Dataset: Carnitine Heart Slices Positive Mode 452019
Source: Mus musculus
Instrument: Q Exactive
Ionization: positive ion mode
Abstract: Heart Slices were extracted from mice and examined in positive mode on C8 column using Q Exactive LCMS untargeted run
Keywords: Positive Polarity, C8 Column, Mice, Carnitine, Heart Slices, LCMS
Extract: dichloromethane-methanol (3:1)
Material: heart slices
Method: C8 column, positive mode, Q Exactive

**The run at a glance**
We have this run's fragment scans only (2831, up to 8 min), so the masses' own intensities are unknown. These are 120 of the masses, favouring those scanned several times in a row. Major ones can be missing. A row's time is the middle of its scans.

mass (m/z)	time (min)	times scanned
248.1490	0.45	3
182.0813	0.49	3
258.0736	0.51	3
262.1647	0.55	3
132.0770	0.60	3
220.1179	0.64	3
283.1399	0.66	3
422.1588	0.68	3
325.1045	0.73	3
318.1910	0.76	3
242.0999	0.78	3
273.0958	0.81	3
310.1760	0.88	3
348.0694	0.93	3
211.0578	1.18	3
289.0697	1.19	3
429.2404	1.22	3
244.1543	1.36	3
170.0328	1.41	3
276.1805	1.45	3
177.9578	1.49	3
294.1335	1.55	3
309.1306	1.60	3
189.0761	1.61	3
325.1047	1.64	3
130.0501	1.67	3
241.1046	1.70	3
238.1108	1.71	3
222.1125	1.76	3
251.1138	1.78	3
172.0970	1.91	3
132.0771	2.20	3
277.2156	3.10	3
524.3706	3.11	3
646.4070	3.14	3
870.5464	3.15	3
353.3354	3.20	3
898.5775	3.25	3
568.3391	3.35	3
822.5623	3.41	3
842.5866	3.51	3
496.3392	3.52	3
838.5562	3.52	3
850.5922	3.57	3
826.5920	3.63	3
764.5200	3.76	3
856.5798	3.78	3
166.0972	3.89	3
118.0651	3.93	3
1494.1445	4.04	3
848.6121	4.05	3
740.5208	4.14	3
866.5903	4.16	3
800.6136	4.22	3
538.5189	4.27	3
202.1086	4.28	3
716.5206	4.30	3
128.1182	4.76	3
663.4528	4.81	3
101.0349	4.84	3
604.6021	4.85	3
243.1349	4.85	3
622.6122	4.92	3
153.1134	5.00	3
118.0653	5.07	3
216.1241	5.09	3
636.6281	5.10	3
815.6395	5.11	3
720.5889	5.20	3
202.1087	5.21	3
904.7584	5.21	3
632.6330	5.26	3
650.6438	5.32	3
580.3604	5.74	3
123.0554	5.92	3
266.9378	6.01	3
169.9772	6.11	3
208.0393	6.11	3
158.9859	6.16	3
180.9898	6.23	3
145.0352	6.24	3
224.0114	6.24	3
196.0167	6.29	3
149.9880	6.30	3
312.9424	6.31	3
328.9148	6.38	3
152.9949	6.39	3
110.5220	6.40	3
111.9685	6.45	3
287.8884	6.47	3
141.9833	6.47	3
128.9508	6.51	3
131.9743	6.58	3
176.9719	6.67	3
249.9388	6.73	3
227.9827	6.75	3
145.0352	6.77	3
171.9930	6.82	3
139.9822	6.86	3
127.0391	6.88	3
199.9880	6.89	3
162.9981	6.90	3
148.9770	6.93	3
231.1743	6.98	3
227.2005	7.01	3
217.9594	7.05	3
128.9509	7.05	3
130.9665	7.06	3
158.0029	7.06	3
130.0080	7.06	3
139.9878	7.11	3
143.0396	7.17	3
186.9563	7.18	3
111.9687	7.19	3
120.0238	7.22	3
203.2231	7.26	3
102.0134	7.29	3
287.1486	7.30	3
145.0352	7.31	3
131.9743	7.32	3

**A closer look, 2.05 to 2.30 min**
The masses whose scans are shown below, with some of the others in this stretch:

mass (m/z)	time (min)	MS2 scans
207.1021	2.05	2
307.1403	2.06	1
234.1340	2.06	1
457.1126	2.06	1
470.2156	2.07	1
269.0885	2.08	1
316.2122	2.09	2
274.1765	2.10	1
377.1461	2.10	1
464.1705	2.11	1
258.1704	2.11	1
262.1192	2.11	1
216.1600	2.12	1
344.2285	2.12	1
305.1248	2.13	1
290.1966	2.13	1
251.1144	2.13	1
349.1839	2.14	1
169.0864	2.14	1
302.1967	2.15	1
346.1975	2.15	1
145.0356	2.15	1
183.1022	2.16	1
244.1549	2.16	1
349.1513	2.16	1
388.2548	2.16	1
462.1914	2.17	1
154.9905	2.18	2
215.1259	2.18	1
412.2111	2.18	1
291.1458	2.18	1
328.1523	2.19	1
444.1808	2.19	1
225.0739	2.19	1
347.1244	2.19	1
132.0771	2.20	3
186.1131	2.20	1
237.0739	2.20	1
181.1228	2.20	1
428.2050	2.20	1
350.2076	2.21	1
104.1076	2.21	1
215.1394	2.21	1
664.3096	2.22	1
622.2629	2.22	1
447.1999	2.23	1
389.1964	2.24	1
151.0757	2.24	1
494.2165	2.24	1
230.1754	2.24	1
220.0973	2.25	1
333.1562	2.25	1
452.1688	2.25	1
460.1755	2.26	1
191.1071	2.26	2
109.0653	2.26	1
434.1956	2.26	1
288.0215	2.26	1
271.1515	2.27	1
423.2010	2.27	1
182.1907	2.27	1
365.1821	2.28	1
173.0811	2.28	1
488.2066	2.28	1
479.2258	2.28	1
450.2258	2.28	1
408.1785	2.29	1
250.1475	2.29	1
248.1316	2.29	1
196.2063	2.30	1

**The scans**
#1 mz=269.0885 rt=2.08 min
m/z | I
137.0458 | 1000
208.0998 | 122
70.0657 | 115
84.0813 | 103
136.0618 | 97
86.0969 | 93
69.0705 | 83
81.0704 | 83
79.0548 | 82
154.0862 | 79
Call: Best ion formula, uncertain: C10H13N4O5+. Estimated probability 0.66.
Peaks: 69.0705 = C5H9+ | 70.0657 = C4H8N+ | 79.0548 = C6H7+ | 81.0704 = C6H9+ | 84.0813 = C5H10N+ | 137.0458 = C5H5N4O+ | 154.0862 = C8H12NO2+

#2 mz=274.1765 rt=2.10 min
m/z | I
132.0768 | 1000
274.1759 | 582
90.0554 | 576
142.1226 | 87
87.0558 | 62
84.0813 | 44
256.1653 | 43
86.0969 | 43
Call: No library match. Formula candidates: C12H24N3O4+ 0.67. The first would be C12H23N3O4 as [M+H]+. Under C12H24N3O4+: assigned ions: 256.1653 C12H22N3O3+, 142.1226 C8H16NO+, 132.0768 C4H10N3O2+, 90.0554 C3H8NO2+, 87.0558 C3H7N2O+, 86.0969 C5H12N+, 84.0813 C5H10N+.

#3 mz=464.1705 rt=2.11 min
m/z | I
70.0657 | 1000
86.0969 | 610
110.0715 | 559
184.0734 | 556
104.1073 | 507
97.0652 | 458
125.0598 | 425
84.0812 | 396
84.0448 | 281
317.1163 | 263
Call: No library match. Formula: undetermined. Fragments with one fitting formula: 110.0715 C5H8N3+, 104.1073 C5H14NO+, 97.0652 C6H9O+, 86.0969 C5H12N+, 84.0812 C5H10N+, 84.0448 C4H6NO+, 70.0657 C4H8N+. Often a marker: 110.0715 (histidine immonium), 104.1073 (choline), 84.0812 (lysine or pipecolate immonium); isomers are possible.

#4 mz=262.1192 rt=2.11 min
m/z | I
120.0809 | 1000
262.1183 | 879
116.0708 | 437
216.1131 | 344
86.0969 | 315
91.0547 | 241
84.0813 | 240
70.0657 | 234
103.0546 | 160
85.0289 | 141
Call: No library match. Formula candidates: C13H16N3O3+ 0.46. Fragments with one fitting formula: 120.0809 C8H10N+, 116.0708 C5H10NO2+, 103.0546 C8H7+, 91.0547 C7H7+, 86.0969 C5H12N+, 85.0289 C4H5O2+, 84.0813 C5H10N+, 70.0657 C4H8N+. Often a marker: 120.0809 (phenylalanine immonium), 91.0547 (benzyl or tropylium), 86.0969 (leucine or isoleucine immonium); isomers are possible.

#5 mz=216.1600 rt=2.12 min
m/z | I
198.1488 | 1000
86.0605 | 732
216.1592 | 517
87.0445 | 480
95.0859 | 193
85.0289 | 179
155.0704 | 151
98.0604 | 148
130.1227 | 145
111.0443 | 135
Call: C11H22NO3+; most likely C11H21NO3 as [M+H]+. No structure assigned. Estimated probability 0.79.
Peaks: 85.0289 = C4H5O2+ | 86.0605 = C4H8NO+ | 87.0445 = C4H7O2+ | 95.0859 = C7H11+ | 98.0604 = C5H8NO+ | 111.0443 = C6H7O2+ | 130.1227 = C7H16NO+ loss of C4H6O2 | 198.1488 = C11H20NO2+ loss of H2O | 216.1592 = C11H22NO3+ (precursor)

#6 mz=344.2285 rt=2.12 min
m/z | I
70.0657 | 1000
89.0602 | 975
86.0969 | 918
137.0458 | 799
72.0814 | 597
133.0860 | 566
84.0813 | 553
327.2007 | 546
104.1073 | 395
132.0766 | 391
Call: Formula only (level 4): C15H29N5O4, [M+H]+.
Peaks: 70.0657 = C4H8N+ | 72.0814 = C4H10N+ | 84.0813 = C5H10N+ | 86.0969 = C5H12N+ | 104.1073 = C5H14NO+ | 132.0766 = C4H10N3O2+ | 137.0458 = C5H5N4O+

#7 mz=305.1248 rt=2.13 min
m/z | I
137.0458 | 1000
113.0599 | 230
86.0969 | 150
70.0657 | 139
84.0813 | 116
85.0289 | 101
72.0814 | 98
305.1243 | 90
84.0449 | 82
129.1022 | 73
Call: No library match. Formula candidates: C14H17N4O4+ 0.12. Fragments with one fitting formula: 113.0599 C6H9O2+, 86.0969 C5H12N+, 85.0289 C4H5O2+, 84.0813 C5H10N+, 84.0449 C4H6NO+, 72.0814 C4H10N+, 70.0657 C4H8N+.

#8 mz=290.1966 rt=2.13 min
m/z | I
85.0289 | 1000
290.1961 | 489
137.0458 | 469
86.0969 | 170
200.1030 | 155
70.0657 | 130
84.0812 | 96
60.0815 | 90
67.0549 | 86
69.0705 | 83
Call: acylcarnitine; CAR 7:0;O; C14H27NO5; [M+H]+.
Peaks: 60.0815 = C3H10N+ | 67.0549 = C5H7+ | 69.0705 = C5H9+ | 70.0657 = C4H8N+ | 84.0812 = C5H10N+ | 85.0289 = C4H5O2+ | 86.0969 = C5H12N+ | 137.0458 = C4H9O5+ | 290.1961 = C14H28NO5+ (precursor)

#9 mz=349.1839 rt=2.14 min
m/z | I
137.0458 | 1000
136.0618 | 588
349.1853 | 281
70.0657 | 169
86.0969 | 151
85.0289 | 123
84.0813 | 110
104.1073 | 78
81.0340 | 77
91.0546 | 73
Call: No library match. Formula: undetermined. Fragments with one fitting formula: 104.1073 C5H14NO+, 91.0546 C7H7+, 86.0969 C5H12N+, 85.0289 C4H5O2+, 84.0813 C5H10N+, 81.0340 C5H5O+, 70.0657 C4H8N+. Often a marker: 70.0657 (proline immonium); isomers are possible.

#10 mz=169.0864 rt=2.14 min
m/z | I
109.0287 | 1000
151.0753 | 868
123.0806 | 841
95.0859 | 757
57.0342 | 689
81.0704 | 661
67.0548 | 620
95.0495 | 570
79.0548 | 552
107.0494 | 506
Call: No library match. Formula: undetermined. Mass differences fit CH2O2 to 123.0806, C2H2O3 to 95.0859. Fragments with one fitting formula: 109.0287 C6H5O2+, 107.0494 C7H7O+, 95.0859 C7H11+, 95.0495 C6H7O+, 81.0704 C6H9+, 79.0548 C6H7+, 67.0548 C5H7+, 57.0342 C3H5O+.

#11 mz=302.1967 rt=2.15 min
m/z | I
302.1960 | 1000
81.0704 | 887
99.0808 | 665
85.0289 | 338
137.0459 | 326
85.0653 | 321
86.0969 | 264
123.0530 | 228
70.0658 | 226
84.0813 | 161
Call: Ion formula C15H28NO5+; adduct and structure open. A better scan would help confirm this. Estimated probability 0.91.
Possible structures for C15H27NO5 [M+H]+ (probability): CC1CCCC(CC(=O)OC(CC(=O)[O-])C[N+](C)(C)C)O1 (in silico) 0.10 | something else 0.90
Peaks: 70.0658 = C4H8N+ | 81.0704 = C6H9+ | 84.0813 = C5H10N+ | 85.0289 = C4H5O2+ | 85.0653 = C5H9O+ | 86.0969 = C5H12N+ | 99.0808 = C6H11O+ | 302.1960 = C15H28NO5+ (precursor)

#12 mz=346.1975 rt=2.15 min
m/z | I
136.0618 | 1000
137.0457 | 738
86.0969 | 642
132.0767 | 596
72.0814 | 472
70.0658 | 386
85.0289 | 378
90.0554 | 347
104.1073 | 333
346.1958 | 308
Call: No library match. Formula: undetermined. Fragments with one fitting formula: 104.1073 C5H14NO+, 90.0554 C3H8NO2+, 86.0969 C5H12N+, 85.0289 C4H5O2+, 72.0814 C4H10N+, 70.0658 C4H8N+. Often a marker: 104.1073 (choline), 70.0658 (proline immonium); isomers are possible.

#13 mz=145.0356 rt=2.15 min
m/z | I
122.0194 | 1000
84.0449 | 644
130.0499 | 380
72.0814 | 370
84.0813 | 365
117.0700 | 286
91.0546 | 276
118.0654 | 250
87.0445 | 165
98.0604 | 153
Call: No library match. Formula: undetermined. Fragments with one fitting formula: 87.0445 C4H7O2+, 84.0449 C4H6NO+. Often a marker: 84.0449 (glutamate or glutamine fragment); isomers are possible.

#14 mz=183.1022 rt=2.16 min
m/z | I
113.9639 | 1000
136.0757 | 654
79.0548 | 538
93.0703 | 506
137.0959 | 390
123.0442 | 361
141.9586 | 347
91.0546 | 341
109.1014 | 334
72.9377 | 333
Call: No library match. Formula: undetermined. Mass differences fit C2H2O3 to 109.1014. Fragments with one fitting formula: 109.1014 C8H13+, 93.0703 C7H9+, 91.0546 C7H7+, 79.0548 C6H7+. Often a marker: 91.0546 (benzyl or tropylium); isomers are possible.

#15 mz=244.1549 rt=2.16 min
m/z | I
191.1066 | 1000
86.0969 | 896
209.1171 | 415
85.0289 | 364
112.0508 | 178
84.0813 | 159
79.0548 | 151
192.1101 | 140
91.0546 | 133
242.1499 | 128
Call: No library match. Formula candidates: C12H22NO4+ 0.52. Under C12H22NO4+: fragments: 209.1171 C12H17O3+, 191.1066 C12H15O2+, 91.0546 C7H7+, 85.0289 C4H5O2+, 79.0548 C6H7+.

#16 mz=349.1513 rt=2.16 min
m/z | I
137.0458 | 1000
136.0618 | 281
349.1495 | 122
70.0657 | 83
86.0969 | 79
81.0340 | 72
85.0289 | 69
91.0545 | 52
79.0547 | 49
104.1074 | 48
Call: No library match. Formula: undetermined. Fragments with one fitting formula: 91.0545 C7H7+, 86.0969 C5H12N+, 85.0289 C4H5O2+, 81.0340 C5H5O+, 70.0657 C4H8N+.

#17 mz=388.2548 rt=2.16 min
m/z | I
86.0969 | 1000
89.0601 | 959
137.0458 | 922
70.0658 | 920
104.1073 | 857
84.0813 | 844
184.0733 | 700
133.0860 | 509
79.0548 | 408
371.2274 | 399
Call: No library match. Formula: undetermined. Fragments with one fitting formula: 104.1073 C5H14NO+, 89.0601 C4H9O2+, 86.0969 C5H12N+, 84.0813 C5H10N+, 79.0548 C6H7+, 70.0658 C4H8N+. Often a marker: 104.1073 (choline), 89.0601 (polyethylene glycol unit), 84.0813 (lysine or pipecolate immonium); isomers are possible.

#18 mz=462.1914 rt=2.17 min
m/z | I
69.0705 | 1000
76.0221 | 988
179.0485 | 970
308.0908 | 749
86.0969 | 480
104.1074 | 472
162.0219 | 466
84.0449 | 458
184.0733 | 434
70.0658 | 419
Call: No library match. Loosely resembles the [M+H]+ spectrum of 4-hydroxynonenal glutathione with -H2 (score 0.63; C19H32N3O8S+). Formula candidates: C19H32N3O8S+ 0.13. Fragments with one fitting formula: 104.1074 C5H14NO+, 86.0969 C5H12N+, 84.0449 C4H6NO+, 70.0658 C4H8N+, 69.0705 C5H9+. Often a marker: 104.1074 (choline), 84.0449 (glutamate or glutamine fragment), 70.0658 (proline immonium); isomers are possible.

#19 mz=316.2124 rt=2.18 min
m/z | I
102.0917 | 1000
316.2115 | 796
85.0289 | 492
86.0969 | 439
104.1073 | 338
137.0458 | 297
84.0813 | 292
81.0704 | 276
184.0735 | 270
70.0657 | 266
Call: Level 3: CAR 9:1;O | C16H29NO5 | [M+H]+.
Peaks: 70.0657 = C4H8N+ | 81.0704 = C6H9+ | 84.0813 = C5H10N+ | 85.0289 = C4H5O2+ | 86.0969 = C5H12N+ | 102.0917 = C5H12NO+ | 104.1073 = C5H14NO+ | 137.0458 = C4H9O5+ | 316.2115 = C16H30NO5+ (precursor)

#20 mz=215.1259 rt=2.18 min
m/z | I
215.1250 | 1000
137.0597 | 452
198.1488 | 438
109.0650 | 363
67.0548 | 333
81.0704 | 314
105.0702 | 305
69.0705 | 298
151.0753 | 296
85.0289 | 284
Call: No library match. Formula: undetermined.

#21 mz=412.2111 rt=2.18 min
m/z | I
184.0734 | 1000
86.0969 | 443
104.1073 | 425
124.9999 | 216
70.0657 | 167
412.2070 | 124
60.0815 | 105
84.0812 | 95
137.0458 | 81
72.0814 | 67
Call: A weak lead: LPC 9:1;O, C17H34NO8P, [M+H]+. Estimated probability 0.72.
Peaks: 60.0815 = C3H10N+ | 70.0657 = C4H8N+ | 72.0814 = C4H10N+ | 84.0812 = C5H10N+ | 86.0969 = C5H12N+ | 104.1073 = C5H14NO+ | 124.9999 = C2H6O4P+ | 137.0458 = C4H9O5+ | 412.2070 = C17H35NO8P+ (precursor)

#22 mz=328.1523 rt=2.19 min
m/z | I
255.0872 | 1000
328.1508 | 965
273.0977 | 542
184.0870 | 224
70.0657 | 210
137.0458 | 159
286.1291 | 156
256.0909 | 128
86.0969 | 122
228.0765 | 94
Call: Appears at about the same time as scan 8, and together they fit one molecule, C14H27NO5, as [M+H]+ there and [M+K]+ here. Without that clue: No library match. Formula: undetermined. Fragments with one fitting formula: 86.0969 C5H12N+, 70.0657 C4H8N+. Often a marker: 70.0657 (proline immonium); isomers are possible.

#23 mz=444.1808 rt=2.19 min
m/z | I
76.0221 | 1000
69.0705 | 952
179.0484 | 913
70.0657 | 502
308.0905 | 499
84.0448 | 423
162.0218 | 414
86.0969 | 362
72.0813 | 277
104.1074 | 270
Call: C19H30N3O7S+; most likely C19H29N3O7S as [M+H]+. No structure assigned. Estimated probability 0.82.
Possible structures for C19H29N3O7S [M+H]+ (probability): CCCCC=CC=CC(=O)NC(CCC(=O)NC(CS)C(=O)NCC(=O)O)C(=O)O (in silico) 0.20 | something else 0.80
Peaks: 69.0705 = C5H9+ | 70.0657 = C4H8N+ | 72.0813 = C4H10N+ | 76.0221 = C2H6NS+ | 84.0448 = C4H6NO+ | 86.0969 = C5H12N+ | 104.1074 = C5H14NO+ | 179.0484 = C5H11N2O3S+

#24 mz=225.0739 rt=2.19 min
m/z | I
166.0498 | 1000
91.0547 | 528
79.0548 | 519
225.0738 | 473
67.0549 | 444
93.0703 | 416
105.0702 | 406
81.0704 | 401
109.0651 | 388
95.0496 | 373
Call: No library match. Formula: undetermined. Fragments with one fitting formula: 109.0651 C7H9O+, 95.0496 C6H7O+, 93.0703 C7H9+, 81.0704 C6H9+, 79.0548 C6H7+, 67.0549 C5H7+.

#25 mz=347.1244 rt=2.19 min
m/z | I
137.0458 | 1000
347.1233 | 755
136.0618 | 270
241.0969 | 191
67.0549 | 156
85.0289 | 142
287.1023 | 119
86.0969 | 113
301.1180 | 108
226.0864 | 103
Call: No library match. Formula: undetermined. Fragments with one fitting formula: 86.0969 C5H12N+, 85.0289 C4H5O2+, 67.0549 C5H7+.

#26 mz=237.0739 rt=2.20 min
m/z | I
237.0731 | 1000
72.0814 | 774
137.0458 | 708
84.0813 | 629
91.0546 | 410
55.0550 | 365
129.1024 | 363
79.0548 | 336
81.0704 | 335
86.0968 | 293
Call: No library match. Formula: undetermined. Fragments with one fitting formula: 91.0546 C7H7+, 86.0968 C5H12N+, 84.0813 C5H10N+, 81.0704 C6H9+, 79.0548 C6H7+, 72.0814 C4H10N+, 55.0550 C4H7+. Often a marker: 91.0546 (benzyl or tropylium), 86.0968 (leucine or isoleucine immonium), 84.0813 (lysine or pipecolate immonium); isomers are possible.

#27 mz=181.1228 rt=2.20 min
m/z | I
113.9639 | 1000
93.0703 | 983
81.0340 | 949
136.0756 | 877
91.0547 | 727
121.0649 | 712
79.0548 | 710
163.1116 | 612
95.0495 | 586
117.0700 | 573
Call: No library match. Formula: undetermined. Fragments with one fitting formula: 95.0495 C6H7O+, 93.0703 C7H9+, 91.0547 C7H7+, 81.0340 C5H5O+, 79.0548 C6H7+. Often a marker: 91.0547 (benzyl or tropylium); isomers are possible.

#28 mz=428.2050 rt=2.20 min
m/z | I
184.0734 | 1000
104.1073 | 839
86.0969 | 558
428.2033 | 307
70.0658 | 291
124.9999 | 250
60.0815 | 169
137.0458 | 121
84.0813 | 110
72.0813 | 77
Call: Probably LPC 9:1;O2, C17H34NO9P, as [M+H]+. Estimated probability 0.75.
Peaks: 60.0815 = C3H10N+ | 70.0658 = C4H8N+ | 72.0813 = C4H10N+ | 84.0813 = C5H10N+ | 86.0969 = C5H12N+ | 104.1073 = C5H14NO+ | 124.9999 = C2H6O4P+ | 137.0458 = C4H9O5+ | 428.2033 = C17H35NO9P+ (precursor)

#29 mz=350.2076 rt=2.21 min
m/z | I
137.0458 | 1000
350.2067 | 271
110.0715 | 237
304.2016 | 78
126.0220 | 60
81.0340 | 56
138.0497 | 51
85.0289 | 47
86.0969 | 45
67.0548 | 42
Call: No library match. Formula: undetermined. Fragments with one fitting formula: 110.0715 C5H8N3+, 81.0340 C5H5O+. Often a marker: 110.0715 (histidine immonium); isomers are possible.

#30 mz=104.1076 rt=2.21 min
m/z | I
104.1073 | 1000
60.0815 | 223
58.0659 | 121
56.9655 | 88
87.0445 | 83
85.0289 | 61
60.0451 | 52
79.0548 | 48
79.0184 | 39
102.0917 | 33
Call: Best ion formula, uncertain: C5H14NO+.

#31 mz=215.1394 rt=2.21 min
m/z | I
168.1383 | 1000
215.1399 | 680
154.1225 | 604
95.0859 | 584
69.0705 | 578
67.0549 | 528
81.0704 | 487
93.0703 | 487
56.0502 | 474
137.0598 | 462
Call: Best ion formula, uncertain: C10H19N2O3+. Estimated probability 0.83.
Peaks: 56.0502 = C3H6N+ | 67.0549 = C5H7+ | 69.0705 = C5H9+ | 81.0704 = C6H9+ | 93.0703 = C7H9+ | 95.0859 = C7H11+ | 137.0598 = C8H9O2+ | 154.1225 = C9H16NO+ loss of CH3NO2 | 215.1399 = C10H19N2O3+ (precursor)

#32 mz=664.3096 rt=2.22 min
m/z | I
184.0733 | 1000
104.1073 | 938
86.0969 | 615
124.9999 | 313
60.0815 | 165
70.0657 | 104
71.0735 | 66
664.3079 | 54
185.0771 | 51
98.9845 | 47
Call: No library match. Formula: undetermined. Fragments with one fitting formula: 104.1073 C5H14NO+, 86.0969 C5H12N+, 70.0657 C4H8N+, 60.0815 C3H10N+. Often a marker: 104.1073 (choline); isomers are possible.

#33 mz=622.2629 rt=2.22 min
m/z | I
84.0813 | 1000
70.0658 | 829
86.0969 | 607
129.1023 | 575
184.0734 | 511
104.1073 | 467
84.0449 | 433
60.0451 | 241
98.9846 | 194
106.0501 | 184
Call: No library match. Formula: undetermined. Fragments with one fitting formula: 106.0501 C3H8NO3+, 104.1073 C5H14NO+, 86.0969 C5H12N+, 84.0813 C5H10N+, 84.0449 C4H6NO+, 70.0658 C4H8N+, 60.0451 C2H6NO+. Often a marker: 104.1073 (choline), 84.0813 (lysine or pipecolate immonium), 84.0449 (glutamate or glutamine fragment); isomers are possible.

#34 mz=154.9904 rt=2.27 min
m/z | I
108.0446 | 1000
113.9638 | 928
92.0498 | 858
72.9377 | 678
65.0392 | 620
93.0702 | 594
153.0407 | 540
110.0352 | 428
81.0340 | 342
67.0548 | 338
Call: Likely iron adduct ion: FeC4H7N2O+. A better scan would help confirm this. Estimated probability 0.92.

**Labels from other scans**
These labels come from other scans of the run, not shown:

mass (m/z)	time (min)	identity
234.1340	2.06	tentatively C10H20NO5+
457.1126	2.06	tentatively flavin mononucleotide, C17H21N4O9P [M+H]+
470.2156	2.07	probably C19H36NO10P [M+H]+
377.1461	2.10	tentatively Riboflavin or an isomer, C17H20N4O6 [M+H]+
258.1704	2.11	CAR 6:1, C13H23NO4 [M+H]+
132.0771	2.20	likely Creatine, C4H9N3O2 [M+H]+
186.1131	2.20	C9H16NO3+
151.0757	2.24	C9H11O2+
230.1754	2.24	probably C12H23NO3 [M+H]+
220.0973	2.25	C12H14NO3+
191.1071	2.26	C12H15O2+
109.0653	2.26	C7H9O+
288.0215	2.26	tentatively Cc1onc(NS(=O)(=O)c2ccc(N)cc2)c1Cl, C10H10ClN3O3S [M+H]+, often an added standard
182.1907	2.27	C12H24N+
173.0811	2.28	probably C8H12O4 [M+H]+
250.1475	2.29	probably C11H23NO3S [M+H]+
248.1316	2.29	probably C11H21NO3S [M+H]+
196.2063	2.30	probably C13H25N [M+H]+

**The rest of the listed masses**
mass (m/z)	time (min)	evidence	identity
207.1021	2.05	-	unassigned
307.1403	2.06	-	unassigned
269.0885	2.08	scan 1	tentatively C10H13N4O5+
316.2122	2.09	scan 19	CAR 9:1;O, C16H29NO5 [M+H]+
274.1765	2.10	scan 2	unassigned
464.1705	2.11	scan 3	unassigned
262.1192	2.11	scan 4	unassigned
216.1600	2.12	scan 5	probably C11H21NO3 [M+H]+
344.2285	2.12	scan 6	probably C15H29N5O4 [M+H]+
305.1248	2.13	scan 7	unassigned
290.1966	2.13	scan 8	CAR 7:0;O, C14H27NO5 [M+H]+
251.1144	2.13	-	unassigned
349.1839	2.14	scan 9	unassigned
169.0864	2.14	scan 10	unassigned
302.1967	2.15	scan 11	probably C15H28NO5+
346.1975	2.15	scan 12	unassigned
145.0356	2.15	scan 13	unassigned
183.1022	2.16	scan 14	unassigned
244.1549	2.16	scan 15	unassigned
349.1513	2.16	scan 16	unassigned
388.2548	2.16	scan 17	unassigned
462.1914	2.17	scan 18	unassigned
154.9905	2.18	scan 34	probably an iron adduct ion
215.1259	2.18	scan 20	unassigned
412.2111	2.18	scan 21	tentatively LPC 9:1;O, C17H34NO8P [M+H]+
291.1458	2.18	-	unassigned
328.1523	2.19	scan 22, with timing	probably [M+K]+ of the molecule that gives 290.1966 (CAR 7:0;O)
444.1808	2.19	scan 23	probably C19H29N3O7S [M+H]+
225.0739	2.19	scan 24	unassigned
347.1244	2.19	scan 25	unassigned
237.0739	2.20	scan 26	unassigned
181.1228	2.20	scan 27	unassigned
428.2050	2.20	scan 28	likely LPC 9:1;O2, C17H34NO9P [M+H]+
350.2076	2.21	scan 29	unassigned
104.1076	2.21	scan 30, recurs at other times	tentatively C5H14NO+ (perhaps background, or a peak's tail)
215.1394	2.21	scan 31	tentatively C10H19N2O3+
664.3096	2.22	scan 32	unassigned
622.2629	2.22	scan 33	unassigned
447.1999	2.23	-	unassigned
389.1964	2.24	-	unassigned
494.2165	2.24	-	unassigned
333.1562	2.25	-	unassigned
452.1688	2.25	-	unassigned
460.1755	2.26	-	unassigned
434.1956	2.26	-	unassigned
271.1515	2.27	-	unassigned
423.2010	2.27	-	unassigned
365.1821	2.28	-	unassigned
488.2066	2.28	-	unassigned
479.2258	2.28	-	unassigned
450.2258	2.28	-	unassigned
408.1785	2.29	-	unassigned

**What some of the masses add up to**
- At 2.13 min, 2 masses probably come from one molecule, CAR 7:0;O (C14H27NO5): 290.1966 [M+H]+ and 328.1523 [M+K]+.